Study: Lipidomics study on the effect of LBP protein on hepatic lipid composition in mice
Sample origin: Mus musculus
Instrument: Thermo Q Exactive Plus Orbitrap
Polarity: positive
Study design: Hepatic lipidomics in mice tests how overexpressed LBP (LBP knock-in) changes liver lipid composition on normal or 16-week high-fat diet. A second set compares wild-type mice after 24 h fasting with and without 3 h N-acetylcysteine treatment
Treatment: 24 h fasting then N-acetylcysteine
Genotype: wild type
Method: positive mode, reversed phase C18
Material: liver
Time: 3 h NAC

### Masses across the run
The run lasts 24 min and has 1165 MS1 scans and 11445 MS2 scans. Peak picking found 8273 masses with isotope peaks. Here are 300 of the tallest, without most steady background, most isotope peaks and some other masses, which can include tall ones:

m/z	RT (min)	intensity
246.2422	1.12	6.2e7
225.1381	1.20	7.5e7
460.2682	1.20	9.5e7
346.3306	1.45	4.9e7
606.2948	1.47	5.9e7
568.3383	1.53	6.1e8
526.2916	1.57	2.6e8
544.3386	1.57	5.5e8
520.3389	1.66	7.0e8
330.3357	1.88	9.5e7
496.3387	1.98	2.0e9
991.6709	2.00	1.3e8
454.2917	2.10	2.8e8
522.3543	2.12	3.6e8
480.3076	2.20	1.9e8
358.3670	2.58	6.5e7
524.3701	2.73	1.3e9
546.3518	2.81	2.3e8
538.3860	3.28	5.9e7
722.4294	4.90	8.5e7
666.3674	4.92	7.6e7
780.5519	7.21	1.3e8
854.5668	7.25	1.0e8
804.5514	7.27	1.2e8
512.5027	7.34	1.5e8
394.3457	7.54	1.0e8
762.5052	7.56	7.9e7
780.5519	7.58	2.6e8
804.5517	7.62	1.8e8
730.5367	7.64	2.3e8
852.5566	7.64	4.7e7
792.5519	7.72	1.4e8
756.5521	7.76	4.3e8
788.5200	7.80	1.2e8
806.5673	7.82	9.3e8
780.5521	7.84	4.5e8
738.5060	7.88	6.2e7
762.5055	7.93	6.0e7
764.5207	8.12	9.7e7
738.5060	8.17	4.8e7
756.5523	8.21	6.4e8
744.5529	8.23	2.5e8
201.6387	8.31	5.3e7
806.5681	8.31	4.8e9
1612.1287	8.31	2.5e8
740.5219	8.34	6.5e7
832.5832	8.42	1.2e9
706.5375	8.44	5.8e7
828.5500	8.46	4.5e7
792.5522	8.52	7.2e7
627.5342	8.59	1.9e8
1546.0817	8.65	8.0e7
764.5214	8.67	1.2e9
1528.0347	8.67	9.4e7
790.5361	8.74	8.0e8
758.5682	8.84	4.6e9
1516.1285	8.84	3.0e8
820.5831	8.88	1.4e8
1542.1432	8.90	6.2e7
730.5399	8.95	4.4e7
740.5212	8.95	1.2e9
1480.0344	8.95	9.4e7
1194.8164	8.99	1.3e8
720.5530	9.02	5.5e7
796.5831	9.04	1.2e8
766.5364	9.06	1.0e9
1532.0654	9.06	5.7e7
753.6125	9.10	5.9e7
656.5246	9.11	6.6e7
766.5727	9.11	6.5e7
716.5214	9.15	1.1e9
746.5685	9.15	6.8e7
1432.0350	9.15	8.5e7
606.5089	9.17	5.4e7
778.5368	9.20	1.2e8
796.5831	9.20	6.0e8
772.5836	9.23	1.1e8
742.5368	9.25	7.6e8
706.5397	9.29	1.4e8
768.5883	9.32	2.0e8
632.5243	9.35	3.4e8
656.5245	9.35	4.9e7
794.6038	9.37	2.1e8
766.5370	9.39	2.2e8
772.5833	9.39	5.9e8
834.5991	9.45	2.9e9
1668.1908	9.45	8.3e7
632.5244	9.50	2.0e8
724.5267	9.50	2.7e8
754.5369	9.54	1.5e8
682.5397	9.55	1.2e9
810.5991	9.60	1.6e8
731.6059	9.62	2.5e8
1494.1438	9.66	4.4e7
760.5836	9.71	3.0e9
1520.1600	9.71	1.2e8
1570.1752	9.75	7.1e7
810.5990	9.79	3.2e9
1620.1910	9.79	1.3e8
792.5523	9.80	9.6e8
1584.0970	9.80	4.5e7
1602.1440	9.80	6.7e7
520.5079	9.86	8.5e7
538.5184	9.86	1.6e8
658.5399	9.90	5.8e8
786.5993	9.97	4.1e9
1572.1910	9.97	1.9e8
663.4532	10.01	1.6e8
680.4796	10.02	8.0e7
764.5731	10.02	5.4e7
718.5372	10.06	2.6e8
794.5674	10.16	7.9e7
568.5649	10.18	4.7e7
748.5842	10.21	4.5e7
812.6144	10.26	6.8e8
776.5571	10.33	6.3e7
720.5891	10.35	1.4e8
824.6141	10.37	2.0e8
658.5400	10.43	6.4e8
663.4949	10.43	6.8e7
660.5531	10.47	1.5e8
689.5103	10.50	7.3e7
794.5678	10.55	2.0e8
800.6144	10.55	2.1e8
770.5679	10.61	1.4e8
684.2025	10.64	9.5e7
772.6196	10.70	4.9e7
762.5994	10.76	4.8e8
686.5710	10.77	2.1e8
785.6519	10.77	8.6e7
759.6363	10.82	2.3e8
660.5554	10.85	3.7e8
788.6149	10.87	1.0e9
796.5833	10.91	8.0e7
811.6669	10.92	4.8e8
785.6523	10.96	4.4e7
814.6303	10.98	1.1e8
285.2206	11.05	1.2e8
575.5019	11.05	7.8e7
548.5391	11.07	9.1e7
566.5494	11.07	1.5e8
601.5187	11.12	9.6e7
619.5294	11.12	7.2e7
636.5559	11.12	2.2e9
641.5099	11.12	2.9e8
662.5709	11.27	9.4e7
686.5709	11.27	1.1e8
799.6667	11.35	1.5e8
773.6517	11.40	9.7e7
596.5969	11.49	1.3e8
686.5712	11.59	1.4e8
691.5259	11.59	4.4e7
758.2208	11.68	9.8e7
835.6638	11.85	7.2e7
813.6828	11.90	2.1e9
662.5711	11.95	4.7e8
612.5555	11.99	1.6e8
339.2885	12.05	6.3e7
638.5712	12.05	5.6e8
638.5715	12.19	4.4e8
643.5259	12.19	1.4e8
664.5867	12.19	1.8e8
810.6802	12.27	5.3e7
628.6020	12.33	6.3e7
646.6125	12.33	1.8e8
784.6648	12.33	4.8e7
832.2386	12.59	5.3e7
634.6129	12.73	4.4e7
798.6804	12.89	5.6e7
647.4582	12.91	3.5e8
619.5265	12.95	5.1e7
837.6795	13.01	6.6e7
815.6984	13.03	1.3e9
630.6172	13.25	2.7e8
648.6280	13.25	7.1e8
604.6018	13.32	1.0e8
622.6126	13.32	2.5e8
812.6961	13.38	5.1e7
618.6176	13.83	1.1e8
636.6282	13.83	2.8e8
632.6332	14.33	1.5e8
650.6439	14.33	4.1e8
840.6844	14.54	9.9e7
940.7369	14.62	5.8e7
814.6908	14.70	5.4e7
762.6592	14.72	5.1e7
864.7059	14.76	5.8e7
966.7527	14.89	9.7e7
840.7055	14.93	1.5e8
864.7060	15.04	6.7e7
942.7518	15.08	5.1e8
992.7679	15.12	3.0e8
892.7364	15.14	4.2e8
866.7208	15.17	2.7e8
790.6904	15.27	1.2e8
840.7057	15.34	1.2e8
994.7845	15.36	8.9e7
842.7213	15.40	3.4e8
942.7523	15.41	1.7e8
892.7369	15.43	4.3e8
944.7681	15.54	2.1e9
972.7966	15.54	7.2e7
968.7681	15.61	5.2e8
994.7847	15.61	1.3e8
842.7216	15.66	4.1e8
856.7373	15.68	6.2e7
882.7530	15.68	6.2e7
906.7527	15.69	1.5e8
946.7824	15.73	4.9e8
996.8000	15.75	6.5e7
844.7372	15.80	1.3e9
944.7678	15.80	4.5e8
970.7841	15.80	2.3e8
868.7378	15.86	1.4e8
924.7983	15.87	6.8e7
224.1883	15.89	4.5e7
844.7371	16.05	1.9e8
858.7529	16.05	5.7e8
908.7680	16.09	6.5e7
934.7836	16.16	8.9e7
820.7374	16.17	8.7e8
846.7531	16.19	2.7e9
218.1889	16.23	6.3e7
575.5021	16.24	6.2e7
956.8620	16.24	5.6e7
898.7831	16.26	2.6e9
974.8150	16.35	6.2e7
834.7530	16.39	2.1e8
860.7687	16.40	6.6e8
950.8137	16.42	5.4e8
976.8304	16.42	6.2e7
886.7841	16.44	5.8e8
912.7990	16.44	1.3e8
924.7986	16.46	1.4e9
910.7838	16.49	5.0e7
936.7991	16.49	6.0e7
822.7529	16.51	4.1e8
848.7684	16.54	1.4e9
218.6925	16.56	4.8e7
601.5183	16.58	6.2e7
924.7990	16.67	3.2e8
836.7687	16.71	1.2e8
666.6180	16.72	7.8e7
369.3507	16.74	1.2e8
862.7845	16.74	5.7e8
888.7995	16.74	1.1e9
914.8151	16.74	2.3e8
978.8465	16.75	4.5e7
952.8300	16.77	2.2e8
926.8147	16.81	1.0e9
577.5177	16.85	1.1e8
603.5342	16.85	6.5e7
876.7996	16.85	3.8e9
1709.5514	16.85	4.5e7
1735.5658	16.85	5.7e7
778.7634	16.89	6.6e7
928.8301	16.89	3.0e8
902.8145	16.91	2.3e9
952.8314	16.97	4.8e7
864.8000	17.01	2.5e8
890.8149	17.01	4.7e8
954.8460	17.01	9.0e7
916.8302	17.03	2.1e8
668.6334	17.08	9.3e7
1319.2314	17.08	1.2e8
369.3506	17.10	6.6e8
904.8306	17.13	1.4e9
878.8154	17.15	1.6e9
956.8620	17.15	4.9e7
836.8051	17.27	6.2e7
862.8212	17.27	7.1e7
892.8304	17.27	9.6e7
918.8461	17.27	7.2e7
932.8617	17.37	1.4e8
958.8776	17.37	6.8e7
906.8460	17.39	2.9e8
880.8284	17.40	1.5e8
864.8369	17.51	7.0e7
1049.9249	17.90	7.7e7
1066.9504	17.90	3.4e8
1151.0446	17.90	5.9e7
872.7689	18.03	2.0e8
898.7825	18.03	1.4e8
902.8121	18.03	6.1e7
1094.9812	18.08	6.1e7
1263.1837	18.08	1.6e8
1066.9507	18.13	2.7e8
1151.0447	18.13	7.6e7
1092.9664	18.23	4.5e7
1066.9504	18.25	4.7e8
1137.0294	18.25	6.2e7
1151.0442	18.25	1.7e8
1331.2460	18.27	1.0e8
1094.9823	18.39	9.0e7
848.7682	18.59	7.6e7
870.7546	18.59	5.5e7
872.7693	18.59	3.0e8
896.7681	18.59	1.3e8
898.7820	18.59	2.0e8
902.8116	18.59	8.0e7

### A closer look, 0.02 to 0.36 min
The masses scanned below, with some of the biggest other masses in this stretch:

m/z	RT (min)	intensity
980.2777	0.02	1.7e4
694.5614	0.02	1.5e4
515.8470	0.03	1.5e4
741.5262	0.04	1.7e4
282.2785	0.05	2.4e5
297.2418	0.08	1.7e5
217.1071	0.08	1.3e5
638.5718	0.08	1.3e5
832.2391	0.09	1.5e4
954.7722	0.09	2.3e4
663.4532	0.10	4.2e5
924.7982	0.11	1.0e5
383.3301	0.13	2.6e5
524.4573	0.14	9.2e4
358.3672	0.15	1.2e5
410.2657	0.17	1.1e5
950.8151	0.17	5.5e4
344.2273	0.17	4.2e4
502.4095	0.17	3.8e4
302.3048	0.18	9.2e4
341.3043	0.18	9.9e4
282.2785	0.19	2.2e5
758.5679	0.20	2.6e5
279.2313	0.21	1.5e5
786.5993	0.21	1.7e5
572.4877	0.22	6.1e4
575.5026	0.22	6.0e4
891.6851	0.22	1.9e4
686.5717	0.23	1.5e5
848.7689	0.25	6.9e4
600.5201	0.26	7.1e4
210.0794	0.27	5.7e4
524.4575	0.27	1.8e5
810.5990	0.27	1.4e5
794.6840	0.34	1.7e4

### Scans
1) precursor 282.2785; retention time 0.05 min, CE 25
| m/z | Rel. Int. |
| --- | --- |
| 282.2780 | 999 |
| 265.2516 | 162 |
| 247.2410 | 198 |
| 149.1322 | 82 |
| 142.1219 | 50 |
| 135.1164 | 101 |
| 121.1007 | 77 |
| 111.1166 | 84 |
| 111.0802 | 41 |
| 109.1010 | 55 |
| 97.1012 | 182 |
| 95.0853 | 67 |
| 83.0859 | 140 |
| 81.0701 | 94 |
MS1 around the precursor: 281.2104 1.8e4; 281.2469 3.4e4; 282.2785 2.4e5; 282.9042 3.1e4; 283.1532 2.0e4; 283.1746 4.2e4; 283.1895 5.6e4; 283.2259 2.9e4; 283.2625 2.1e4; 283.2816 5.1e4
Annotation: Fragments with one fitting formula: 111.1166 C8H15+, 109.1010 C8H13+, 97.1012 C7H13+, 95.0853 C7H11+, 83.0859 C6H11+, 81.0701 C6H9+. No confident formula. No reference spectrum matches.

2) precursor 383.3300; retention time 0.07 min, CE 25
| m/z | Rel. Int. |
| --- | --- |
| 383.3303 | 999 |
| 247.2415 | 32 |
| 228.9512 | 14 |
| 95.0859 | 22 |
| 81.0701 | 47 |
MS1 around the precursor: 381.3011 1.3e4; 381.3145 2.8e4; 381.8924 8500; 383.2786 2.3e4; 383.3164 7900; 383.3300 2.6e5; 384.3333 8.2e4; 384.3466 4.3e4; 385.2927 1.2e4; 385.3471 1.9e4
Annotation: The ion is C27H43O+. (p = 0.99). Likely class: Steroids and steroid derivatives.
Fragment ions: 81.0701 = C6H9+ | 95.0859 = C7H11+ | 247.2415 = C18H31+ | 383.3303 = C27H43O+ (precursor)
Possible structures (probability): 3,5-cholestadien-7-one, CC(C)CCCC(C)C1CCC2C3C(=O)C=C4C=CCCC4(C)C3CCC12C as [M+H]+ 0.40 | CC(C)CCCC(C)C1CCC2C3C(C=O)=C4C=CCCC4(C)C3CCC12C as [M+H]+ 0.15 | 7-Oxocholesterol, CC(C)CCCC(C)C1CCC2C3C(=O)C=C4CC(O)CCC4(C)C3CCC12C as [M+H-H2O]+ 0.06 | CC(C)CCCC(C)C1CCC2C3=CC=C4CC(=O)CCC4(C)C3CCC21C as [M+H]+ 0.04 | something else 0.35

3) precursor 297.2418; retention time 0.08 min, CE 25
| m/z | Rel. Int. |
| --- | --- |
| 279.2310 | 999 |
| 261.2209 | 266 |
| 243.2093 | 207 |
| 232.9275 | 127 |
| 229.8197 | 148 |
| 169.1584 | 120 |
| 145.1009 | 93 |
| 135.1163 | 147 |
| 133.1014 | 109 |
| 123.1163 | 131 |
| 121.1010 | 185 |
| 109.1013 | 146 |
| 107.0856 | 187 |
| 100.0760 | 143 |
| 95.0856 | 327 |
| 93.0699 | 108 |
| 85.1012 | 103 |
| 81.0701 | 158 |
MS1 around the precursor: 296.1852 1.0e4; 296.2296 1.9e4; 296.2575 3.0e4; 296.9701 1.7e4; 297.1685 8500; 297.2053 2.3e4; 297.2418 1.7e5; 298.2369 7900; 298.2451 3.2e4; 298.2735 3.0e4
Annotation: The ion is C18H33O3+. (p = 1.00).
Fragment ions: 81.0701 = C6H9+ | 85.1012 = C6H13+ | 93.0699 = C7H9+ | 95.0856 = C7H11+ | 107.0856 = C8H11+ | 109.1013 = C8H13+ | 121.1010 = C9H13+ | 123.1163 = C9H15+ | 133.1014 = C10H13+ | 135.1163 = C10H15+ | 145.1009 = C11H13+ | 169.1584 = C11H21O+ | 261.2209 = C18H29O+

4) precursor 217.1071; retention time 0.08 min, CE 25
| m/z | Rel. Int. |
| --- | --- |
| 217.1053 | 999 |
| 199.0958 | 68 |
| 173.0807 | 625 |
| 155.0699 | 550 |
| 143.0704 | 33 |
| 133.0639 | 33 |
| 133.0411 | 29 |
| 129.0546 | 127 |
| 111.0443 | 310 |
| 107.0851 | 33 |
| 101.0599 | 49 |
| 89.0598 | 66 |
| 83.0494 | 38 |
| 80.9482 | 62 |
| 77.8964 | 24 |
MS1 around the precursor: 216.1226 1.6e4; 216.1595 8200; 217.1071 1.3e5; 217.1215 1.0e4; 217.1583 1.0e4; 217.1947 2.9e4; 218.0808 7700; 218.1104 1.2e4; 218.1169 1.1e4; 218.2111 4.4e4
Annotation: Tentative formulas, best first: C10H17O5+, score 0.90. If right, neutral C10H16O5, [M+H]+. If C10H17O5+: peaks explained: 173.0807 C8H13O4+, 155.0699 C8H11O3+, 143.0704 C7H11O3+, 129.0546 C6H9O3+, 111.0443 C6H7O2+, 107.0851 C8H11+, 101.0599 C5H9O2+, 89.0598 C4H9O2+, 83.0494 C5H7O+. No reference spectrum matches.

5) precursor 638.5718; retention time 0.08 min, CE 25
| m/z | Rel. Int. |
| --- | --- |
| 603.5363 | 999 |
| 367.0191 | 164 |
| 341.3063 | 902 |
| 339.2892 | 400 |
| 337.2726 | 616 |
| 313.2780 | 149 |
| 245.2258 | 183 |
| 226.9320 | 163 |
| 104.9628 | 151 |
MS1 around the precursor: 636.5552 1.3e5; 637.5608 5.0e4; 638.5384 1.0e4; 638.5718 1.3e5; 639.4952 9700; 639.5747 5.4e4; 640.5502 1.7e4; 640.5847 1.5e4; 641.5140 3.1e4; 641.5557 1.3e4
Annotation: Fragments are those of a diacylglycerol. Mass fits DG 36:2, C39H72O5, as [M+NH4]+.
Fragment ions: 245.2258 = C18H29+ | 313.2780 = C22H35N+• | 339.2892 = C21H39O3+ | 341.3063 = C21H41O3+ | 603.5363 = C39H71O4+

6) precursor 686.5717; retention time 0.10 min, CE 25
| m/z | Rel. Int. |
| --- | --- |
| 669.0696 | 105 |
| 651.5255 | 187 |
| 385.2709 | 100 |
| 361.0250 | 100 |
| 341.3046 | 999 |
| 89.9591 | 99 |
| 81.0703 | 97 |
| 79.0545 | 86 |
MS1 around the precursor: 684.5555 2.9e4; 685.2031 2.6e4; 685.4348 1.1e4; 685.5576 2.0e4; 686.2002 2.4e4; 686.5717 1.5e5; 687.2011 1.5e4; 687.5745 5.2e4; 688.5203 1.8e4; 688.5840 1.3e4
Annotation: Best ion formula, uncertain: C43H76NO5+.
Fragment ions: 79.0545 = C6H7+ | 81.0703 = C6H9+ | 341.3046 = C21H41O3+

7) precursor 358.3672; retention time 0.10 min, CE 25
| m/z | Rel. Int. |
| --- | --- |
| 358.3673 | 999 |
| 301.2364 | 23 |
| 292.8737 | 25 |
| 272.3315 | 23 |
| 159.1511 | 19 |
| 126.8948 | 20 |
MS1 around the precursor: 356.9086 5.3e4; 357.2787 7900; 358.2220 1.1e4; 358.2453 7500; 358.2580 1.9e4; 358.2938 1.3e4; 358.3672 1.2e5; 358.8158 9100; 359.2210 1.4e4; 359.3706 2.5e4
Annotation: Best ion formula, uncertain: C22H48NO2+.

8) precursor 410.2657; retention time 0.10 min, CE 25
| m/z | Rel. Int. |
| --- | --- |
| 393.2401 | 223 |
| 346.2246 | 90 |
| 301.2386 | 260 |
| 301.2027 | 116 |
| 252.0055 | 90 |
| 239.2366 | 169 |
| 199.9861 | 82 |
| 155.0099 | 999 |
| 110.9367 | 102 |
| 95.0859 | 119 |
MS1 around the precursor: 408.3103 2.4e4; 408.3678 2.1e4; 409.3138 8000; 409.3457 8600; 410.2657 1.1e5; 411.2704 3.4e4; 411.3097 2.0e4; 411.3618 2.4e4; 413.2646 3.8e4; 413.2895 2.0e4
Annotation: [M+NH4]+ of C19H37O6P; a weak lead is CPA(16:0/0:0), CCCCCCCCCCCCCCCC(=O)OCC1COP(=O)(O)O1 or something close to it. This scan alone may not settle the call. (p = 0.55).
Fragment ions: 95.0859 = C7H11+ | 155.0099 = C3H8O5P+ | 239.2366 = C16H31O+ | 393.2401 = C19H38O6P+

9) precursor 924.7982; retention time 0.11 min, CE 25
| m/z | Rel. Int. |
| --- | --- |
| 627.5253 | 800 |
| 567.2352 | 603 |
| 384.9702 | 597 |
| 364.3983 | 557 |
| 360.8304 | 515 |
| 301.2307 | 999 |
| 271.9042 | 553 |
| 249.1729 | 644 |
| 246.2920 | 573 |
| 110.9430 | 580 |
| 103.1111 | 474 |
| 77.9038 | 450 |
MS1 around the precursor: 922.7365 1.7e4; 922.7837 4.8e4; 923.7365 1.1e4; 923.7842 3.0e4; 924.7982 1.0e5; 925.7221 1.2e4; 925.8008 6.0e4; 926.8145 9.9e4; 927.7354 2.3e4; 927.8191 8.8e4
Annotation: Best ion formula, uncertain: C59H106NO6+. This scan alone may not settle the call. Much of the strong signal is not assigned to this ion.

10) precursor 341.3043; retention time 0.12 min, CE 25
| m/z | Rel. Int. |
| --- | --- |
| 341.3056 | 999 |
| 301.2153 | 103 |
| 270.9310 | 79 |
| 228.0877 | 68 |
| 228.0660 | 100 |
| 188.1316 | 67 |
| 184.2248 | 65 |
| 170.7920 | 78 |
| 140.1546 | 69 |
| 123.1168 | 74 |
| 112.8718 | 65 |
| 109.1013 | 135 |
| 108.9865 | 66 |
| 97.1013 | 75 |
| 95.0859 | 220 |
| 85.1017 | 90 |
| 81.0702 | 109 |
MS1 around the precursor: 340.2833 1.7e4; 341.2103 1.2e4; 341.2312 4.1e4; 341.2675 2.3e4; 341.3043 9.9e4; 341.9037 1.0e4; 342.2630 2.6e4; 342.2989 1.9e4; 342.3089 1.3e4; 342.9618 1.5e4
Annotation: The ion is C21H41O3+. May be an in-source fragment.

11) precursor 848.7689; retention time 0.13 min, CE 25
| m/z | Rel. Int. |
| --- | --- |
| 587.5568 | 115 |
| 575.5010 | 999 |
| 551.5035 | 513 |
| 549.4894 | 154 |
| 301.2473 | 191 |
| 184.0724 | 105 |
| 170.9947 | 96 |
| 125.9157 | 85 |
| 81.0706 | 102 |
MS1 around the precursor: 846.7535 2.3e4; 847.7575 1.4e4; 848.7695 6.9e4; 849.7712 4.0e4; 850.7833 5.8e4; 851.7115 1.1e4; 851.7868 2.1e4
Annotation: Lipid: TG 50:2 (C53H98O6, [M+NH4]+).
Fragment ions: 81.0706 = C6H9+ | 549.4894 = C35H65O4+ | 551.5035 = C35H67O4+

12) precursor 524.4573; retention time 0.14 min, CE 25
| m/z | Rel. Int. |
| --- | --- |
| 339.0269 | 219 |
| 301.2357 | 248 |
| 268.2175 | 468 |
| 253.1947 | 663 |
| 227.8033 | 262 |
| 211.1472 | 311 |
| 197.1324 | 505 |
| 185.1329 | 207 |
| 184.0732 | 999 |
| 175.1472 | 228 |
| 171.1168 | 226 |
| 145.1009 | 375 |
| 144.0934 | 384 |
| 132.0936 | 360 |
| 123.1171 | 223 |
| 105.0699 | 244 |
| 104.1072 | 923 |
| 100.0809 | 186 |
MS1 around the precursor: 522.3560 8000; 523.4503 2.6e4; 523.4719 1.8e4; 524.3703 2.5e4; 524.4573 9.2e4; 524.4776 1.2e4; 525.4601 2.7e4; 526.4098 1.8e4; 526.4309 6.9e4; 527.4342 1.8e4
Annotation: Fragments with one fitting formula: 171.1168 C13H15+, 145.1009 C11H13+, 123.1171 C9H15+, 105.0699 C8H9+, 104.1072 C5H14NO+. Possible markers: 104.1072 (choline). No confident formula. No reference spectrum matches.

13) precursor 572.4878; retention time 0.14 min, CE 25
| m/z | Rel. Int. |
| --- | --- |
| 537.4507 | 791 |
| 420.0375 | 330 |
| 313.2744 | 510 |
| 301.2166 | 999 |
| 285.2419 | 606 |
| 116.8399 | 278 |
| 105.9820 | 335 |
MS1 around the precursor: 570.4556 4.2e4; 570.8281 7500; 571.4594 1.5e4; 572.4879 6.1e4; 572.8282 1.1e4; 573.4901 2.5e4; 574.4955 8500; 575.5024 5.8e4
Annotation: Best ion formula, uncertain: C33H66NO6+.
Fragment ions: 285.2419 = C17H33O3+ | 301.2166 = C20H29O2+ | 313.2744 = C19H37O3+ | 537.4507 = C33H61O5+

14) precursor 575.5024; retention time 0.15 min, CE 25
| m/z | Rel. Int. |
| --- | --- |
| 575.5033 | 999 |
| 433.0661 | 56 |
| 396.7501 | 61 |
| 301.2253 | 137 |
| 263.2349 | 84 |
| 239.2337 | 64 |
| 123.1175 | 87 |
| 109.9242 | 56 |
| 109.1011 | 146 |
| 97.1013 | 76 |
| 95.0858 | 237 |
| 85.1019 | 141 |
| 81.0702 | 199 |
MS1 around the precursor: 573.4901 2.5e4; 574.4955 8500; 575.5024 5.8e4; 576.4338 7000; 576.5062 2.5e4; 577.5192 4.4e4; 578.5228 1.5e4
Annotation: Best ion formula, uncertain: C37H67O4+.
Fragment ions: 81.0702 = C6H9+ | 85.1019 = C6H13+ | 95.0858 = C7H11+ | 97.1013 = C7H13+ | 109.1011 = C8H13+ | 123.1175 = C9H15+ | 575.5033 = C37H67O4+ (precursor)

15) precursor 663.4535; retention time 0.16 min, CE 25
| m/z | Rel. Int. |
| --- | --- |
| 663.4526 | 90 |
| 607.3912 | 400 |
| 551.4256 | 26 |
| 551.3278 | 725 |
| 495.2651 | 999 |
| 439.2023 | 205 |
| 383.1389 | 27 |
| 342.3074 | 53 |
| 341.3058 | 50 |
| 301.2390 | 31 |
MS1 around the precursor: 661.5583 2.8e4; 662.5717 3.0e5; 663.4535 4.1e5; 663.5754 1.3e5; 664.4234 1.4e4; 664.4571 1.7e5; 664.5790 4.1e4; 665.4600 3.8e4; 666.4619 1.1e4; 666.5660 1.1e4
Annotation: Neutral formula C42H63O4P ([M+H]+); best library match Tris(2,4-di-tert-butylphenyl)phosphate, SMILES CC(C)(C)c1ccc(OP(=O)(Oc2ccc(C(C)(C)C)cc2C(C)(C)C)Oc2ccc(C(C)(C)C)cc2C(C)(C)C)c(C(C)(C)C)c1. (Organic acids and derivatives / Organic phosphoric acids and derivatives).
Fragment ions: 439.2023 = C26H32O4P+ | 495.2651 = C30H40O4P+ | 551.3278 = C34H48O4P+ | 607.3912 = C38H56O4P+ | 663.4526 = C42H64O4P+ (precursor)

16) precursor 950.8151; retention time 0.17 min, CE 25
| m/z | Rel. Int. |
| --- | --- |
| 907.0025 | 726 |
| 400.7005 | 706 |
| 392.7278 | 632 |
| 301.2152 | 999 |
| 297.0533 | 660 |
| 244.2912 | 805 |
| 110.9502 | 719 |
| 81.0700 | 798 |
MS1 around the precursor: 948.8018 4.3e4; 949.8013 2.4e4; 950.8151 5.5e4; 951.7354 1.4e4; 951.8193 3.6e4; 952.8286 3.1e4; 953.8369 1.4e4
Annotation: Best ion formula, uncertain: C61H108NO6+.

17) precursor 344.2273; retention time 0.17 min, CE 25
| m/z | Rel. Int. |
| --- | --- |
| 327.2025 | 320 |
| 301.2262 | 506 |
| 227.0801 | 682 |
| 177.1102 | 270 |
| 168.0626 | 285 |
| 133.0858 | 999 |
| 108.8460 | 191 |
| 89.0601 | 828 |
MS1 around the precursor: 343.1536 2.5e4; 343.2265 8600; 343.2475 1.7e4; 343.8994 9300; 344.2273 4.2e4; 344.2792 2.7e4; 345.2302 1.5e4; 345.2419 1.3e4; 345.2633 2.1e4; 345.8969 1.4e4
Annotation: [M+NH4]+ of C14H30O8; best candidate, uncertain: heptaethylene glycol, OCCOCCOCCOCCOCCOCCOCCO. (p = 0.50) Likely class: Organooxygen compounds. The spectrum may be mixed.
Fragment ions: 89.0601 = C4H9O2+ | 133.0858 = C6H13O3+ | 327.2025 = C14H31O8+
Possible structures for C14H30O8 [M+NH4]+ (probability): heptaethylene glycol, OCCOCCOCCOCCOCCOCCOCCO 0.50 | something else 0.50

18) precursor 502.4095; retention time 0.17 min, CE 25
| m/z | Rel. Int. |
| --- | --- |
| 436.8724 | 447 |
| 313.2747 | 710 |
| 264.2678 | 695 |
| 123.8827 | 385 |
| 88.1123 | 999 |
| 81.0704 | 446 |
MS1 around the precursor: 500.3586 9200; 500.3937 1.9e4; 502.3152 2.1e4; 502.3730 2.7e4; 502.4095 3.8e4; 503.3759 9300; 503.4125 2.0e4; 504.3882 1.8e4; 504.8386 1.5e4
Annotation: The ion is C28H56NO6+. (p = 0.98) Likely class: Glycerolipids. This scan alone may not settle the call. The spectrum may be mixed.
Fragment ions: 81.0704 = C6H9+ | 313.2747 = C19H37O3+

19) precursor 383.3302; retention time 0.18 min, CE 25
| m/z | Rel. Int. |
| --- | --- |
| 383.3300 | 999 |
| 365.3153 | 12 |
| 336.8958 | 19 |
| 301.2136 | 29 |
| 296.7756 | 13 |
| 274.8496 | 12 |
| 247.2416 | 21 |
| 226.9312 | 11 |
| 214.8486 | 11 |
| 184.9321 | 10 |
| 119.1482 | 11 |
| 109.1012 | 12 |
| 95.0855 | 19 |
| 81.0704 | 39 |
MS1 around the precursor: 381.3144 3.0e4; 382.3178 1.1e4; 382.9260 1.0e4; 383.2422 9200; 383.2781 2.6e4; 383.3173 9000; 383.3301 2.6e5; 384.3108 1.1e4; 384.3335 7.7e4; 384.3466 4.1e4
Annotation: Best ion formula, uncertain: C27H43O+. This scan alone may not settle the call.

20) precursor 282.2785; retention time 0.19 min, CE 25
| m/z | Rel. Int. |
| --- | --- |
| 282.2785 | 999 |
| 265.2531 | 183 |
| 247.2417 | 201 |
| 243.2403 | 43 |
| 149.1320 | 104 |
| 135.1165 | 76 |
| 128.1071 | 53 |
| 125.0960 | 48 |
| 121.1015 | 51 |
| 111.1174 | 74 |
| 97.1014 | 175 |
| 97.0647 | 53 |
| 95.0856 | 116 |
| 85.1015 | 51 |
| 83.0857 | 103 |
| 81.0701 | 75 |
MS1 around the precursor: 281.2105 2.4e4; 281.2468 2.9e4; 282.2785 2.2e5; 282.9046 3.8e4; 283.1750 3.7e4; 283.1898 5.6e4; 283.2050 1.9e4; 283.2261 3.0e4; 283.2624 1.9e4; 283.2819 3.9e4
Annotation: Level 3: C18H35NO | [M+H]+ | FA 18:1 amide or isomer.
Fragment ions: 83.0857 = C6H11+ | 95.0856 = C7H11+ | 97.1014 = C7H13+ | 111.1174 = C8H15+ | 135.1165 = C10H15+ | 149.1320 = C11H17+ | 247.2417 = C18H31+ | 265.2531 = C18H33O+ | 282.2785 = C18H36NO+ (precursor)

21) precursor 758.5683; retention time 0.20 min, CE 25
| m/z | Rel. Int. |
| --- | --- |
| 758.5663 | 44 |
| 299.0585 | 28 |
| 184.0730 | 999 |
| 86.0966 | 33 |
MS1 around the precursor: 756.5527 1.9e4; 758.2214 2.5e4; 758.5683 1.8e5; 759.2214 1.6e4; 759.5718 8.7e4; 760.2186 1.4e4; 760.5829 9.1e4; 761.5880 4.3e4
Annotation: phosphatidylcholine; PC 34:2; C42H80NO8P; [M+H]+.
Fragment ions: 184.0730 = C5H15NO4P+ | 758.5663 = C42H81NO8P+ (precursor)

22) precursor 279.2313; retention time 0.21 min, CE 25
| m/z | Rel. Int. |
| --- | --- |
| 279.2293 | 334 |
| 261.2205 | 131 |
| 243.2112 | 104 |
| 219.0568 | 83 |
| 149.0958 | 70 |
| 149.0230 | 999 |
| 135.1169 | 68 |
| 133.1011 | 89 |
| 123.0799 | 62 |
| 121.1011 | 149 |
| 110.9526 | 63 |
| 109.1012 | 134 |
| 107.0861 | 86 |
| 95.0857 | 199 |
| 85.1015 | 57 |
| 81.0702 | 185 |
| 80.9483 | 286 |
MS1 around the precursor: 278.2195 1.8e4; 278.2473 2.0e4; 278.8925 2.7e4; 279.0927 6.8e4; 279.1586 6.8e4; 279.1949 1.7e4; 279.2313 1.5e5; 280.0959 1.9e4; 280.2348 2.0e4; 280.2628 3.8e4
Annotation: The ion is C18H31O2+. The spectrum may be mixed.

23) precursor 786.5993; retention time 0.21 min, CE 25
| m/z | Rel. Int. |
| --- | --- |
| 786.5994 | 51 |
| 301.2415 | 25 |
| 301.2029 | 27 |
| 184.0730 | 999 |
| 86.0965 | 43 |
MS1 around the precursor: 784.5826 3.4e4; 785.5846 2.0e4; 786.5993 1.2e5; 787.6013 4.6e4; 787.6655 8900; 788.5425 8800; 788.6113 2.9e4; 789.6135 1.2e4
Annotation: phosphatidylcholine; PC 36:2; C44H84NO8P; [M+H]+.
Fragment ions: 86.0965 = C5H12N+ | 184.0730 = C5H15NO4P+ | 786.5994 = C44H85NO8P+ (precursor)

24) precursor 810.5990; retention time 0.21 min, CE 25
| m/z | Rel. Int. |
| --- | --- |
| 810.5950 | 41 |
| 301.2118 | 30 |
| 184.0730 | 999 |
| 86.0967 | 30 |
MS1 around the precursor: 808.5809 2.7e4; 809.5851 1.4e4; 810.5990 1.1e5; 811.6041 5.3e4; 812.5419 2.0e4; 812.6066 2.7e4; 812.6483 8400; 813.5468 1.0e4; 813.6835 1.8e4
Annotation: Lipid: PC 38:4 (C46H84NO8P, [M+H]+).
Fragment ions: 184.0730 = C5H15NO4P+ | 810.5950 = C46H85NO8P+ (precursor)

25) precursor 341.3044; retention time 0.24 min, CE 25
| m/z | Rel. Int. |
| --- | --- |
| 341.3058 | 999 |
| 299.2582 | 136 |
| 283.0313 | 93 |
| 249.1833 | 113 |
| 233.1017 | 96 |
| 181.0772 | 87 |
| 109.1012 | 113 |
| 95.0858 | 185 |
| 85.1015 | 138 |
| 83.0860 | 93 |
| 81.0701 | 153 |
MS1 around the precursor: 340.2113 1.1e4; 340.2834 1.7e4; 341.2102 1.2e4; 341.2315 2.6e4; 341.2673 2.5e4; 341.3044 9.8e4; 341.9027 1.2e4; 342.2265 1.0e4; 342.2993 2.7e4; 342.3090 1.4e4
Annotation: The ion is C21H41O3+. May be an in-source fragment. (p = 1.00).
Fragment ions: 81.0701 = C6H9+ | 83.0860 = C6H11+ | 85.1015 = C6H13+ | 95.0858 = C7H11+ | 109.1012 = C8H13+ | 299.2582 = C18H35O3+ | 341.3058 = C21H41O3+ (precursor)

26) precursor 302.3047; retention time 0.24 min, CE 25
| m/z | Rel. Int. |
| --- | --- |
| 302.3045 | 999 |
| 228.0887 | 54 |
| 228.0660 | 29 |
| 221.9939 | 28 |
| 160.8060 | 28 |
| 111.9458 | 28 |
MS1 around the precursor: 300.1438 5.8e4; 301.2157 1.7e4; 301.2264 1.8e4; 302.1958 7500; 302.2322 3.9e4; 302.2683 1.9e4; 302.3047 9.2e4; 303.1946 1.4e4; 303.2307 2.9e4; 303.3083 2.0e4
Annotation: Best ion formula, uncertain: C18H40NO2+.

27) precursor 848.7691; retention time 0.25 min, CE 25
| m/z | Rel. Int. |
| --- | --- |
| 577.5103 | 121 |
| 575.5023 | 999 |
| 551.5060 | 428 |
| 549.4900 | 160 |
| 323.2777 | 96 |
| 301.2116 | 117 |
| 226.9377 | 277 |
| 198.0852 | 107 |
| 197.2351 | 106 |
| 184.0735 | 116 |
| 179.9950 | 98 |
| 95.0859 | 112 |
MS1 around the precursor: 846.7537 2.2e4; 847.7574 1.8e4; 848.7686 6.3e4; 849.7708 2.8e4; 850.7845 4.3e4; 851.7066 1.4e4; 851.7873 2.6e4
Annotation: Lipid: TG 50:2 (C53H98O6, [M+NH4]+).
Fragment ions: 95.0859 = C7H11+ | 549.4900 = C35H65O4+ | 551.5060 = C35H67O4+ | 575.5023 = C37H67O4+ | 577.5103 = C36H67NO4+•

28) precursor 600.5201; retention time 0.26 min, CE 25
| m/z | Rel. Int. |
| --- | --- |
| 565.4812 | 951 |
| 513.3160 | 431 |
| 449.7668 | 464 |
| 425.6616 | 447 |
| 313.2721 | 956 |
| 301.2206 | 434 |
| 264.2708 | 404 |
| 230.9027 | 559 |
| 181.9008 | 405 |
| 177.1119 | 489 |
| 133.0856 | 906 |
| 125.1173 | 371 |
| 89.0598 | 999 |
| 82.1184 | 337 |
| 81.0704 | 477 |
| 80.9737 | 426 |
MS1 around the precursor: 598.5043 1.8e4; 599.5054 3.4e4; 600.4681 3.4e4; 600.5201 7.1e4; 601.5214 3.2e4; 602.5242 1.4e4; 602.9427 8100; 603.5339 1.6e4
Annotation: Best ion formula, uncertain: C35H70NO6+. This scan alone may not settle the call.

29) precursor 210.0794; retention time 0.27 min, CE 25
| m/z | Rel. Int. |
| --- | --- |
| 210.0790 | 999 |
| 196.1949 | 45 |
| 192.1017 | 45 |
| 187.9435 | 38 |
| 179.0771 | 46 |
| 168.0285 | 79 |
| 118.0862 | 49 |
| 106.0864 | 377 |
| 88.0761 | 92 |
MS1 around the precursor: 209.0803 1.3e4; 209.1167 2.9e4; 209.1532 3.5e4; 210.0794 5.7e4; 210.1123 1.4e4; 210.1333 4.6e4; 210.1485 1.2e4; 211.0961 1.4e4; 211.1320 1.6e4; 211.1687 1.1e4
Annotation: Best ion formula, uncertain: C7H16NO4S+. (p = 0.79) The spectrum may be mixed.
Fragment ions: 88.0761 = C4H10NO+ | 106.0864 = C4H12NO2+ | 118.0862 = C5H12NO2+ | 210.0790 = C7H16NO4S+ (precursor)
Possible structures (probability): 3-[bis(2-hydroxyethyl)amino]propane-1-sulfonic acid, O=S(=O)(O)CCCN(CCO)CCO as [M+H-H2O]+ 0.25 | 2-[bis(2-hydroxyethyl)amino]-3-sulfanylpropanoic acid, O=C(O)C(CS)N(CCO)CCO as [M+H]+ 0.09 | something else 0.66

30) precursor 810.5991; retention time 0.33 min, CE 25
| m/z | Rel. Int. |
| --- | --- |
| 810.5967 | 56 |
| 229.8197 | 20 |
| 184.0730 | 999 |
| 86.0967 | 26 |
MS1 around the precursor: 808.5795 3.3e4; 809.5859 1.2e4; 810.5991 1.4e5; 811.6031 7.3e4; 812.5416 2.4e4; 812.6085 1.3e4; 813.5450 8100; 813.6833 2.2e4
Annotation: phosphatidylcholine; PC 38:4; C46H84NO8P; [M+H]+. Only the total of carbons and double bonds is known.
Fragment ions: 184.0730 = C5H15NO4P+ | 810.5967 = C46H85NO8P+ (precursor)

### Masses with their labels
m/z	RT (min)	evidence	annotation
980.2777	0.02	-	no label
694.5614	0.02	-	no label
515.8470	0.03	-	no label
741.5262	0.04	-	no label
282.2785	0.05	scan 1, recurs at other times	no label (perhaps background, or a peak's tail)
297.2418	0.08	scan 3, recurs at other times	C18H33O3+ (perhaps background, or a peak's tail)
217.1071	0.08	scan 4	no label
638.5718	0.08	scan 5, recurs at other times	DG 36:2, C39H72O5 [M+NH4]+ (perhaps background, or a peak's tail)
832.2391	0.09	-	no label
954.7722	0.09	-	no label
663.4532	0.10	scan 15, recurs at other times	putatively Tris(2,4-di-tert-butylphenyl)phosphate, C42H63O4P [M+H]+, usually a lab contaminant (perhaps background, or a peak's tail)
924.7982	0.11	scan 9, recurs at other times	tentatively C59H106NO6+ (the spectrum may be mixed) (perhaps background, or a peak's tail)
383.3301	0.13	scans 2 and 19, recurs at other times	C27H43O+ (perhaps background, or a peak's tail)
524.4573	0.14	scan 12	no label
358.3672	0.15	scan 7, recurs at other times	tentatively C22H48NO2+ (perhaps background, or a peak's tail)
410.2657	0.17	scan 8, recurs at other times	tentatively CPA(16:0/0:0) or an isomer, C19H37O6P [M+NH4]+ (perhaps background, or a peak's tail)
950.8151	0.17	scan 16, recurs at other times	tentatively C61H108NO6+ (perhaps background, or a peak's tail)
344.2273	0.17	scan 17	tentatively heptaethylene glycol, C14H30O8 [M+NH4]+ (the spectrum may be mixed), usually a lab contaminant
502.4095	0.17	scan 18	probably C28H56NO6+ (the spectrum may be mixed)
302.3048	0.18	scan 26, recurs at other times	tentatively C18H40NO2+ (perhaps background, or a peak's tail)
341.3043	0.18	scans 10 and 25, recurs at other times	probably C21H41O3+ (perhaps background, or a peak's tail)
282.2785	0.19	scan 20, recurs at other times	tentatively FA 18:1 amide or an isomer, C18H35NO [M+H]+, usually a lab contaminant (perhaps background, or a peak's tail)
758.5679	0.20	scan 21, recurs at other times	PC 34:2, C42H80NO8P [M+H]+ (perhaps background, or a peak's tail)
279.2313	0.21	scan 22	probably C18H31O2+ (the spectrum may be mixed)
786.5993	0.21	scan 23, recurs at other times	PC 36:2, C44H84NO8P [M+H]+ (perhaps background, or a peak's tail)
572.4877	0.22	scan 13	tentatively C33H66NO6+
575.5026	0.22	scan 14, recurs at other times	tentatively C37H67O4+ (perhaps background, or a peak's tail)
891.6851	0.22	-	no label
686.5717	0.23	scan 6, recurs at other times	tentatively C43H76NO5+ (perhaps background, or a peak's tail)
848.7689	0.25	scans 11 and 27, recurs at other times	TG 50:2, C53H98O6 [M+NH4]+ (perhaps background, or a peak's tail)
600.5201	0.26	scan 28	tentatively C35H70NO6+
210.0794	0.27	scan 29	tentatively C7H16NO4S+ (the spectrum may be mixed)
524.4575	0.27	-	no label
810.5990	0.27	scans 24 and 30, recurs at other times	PC 38:4, C46H84NO8P [M+H]+ (perhaps background, or a peak's tail)
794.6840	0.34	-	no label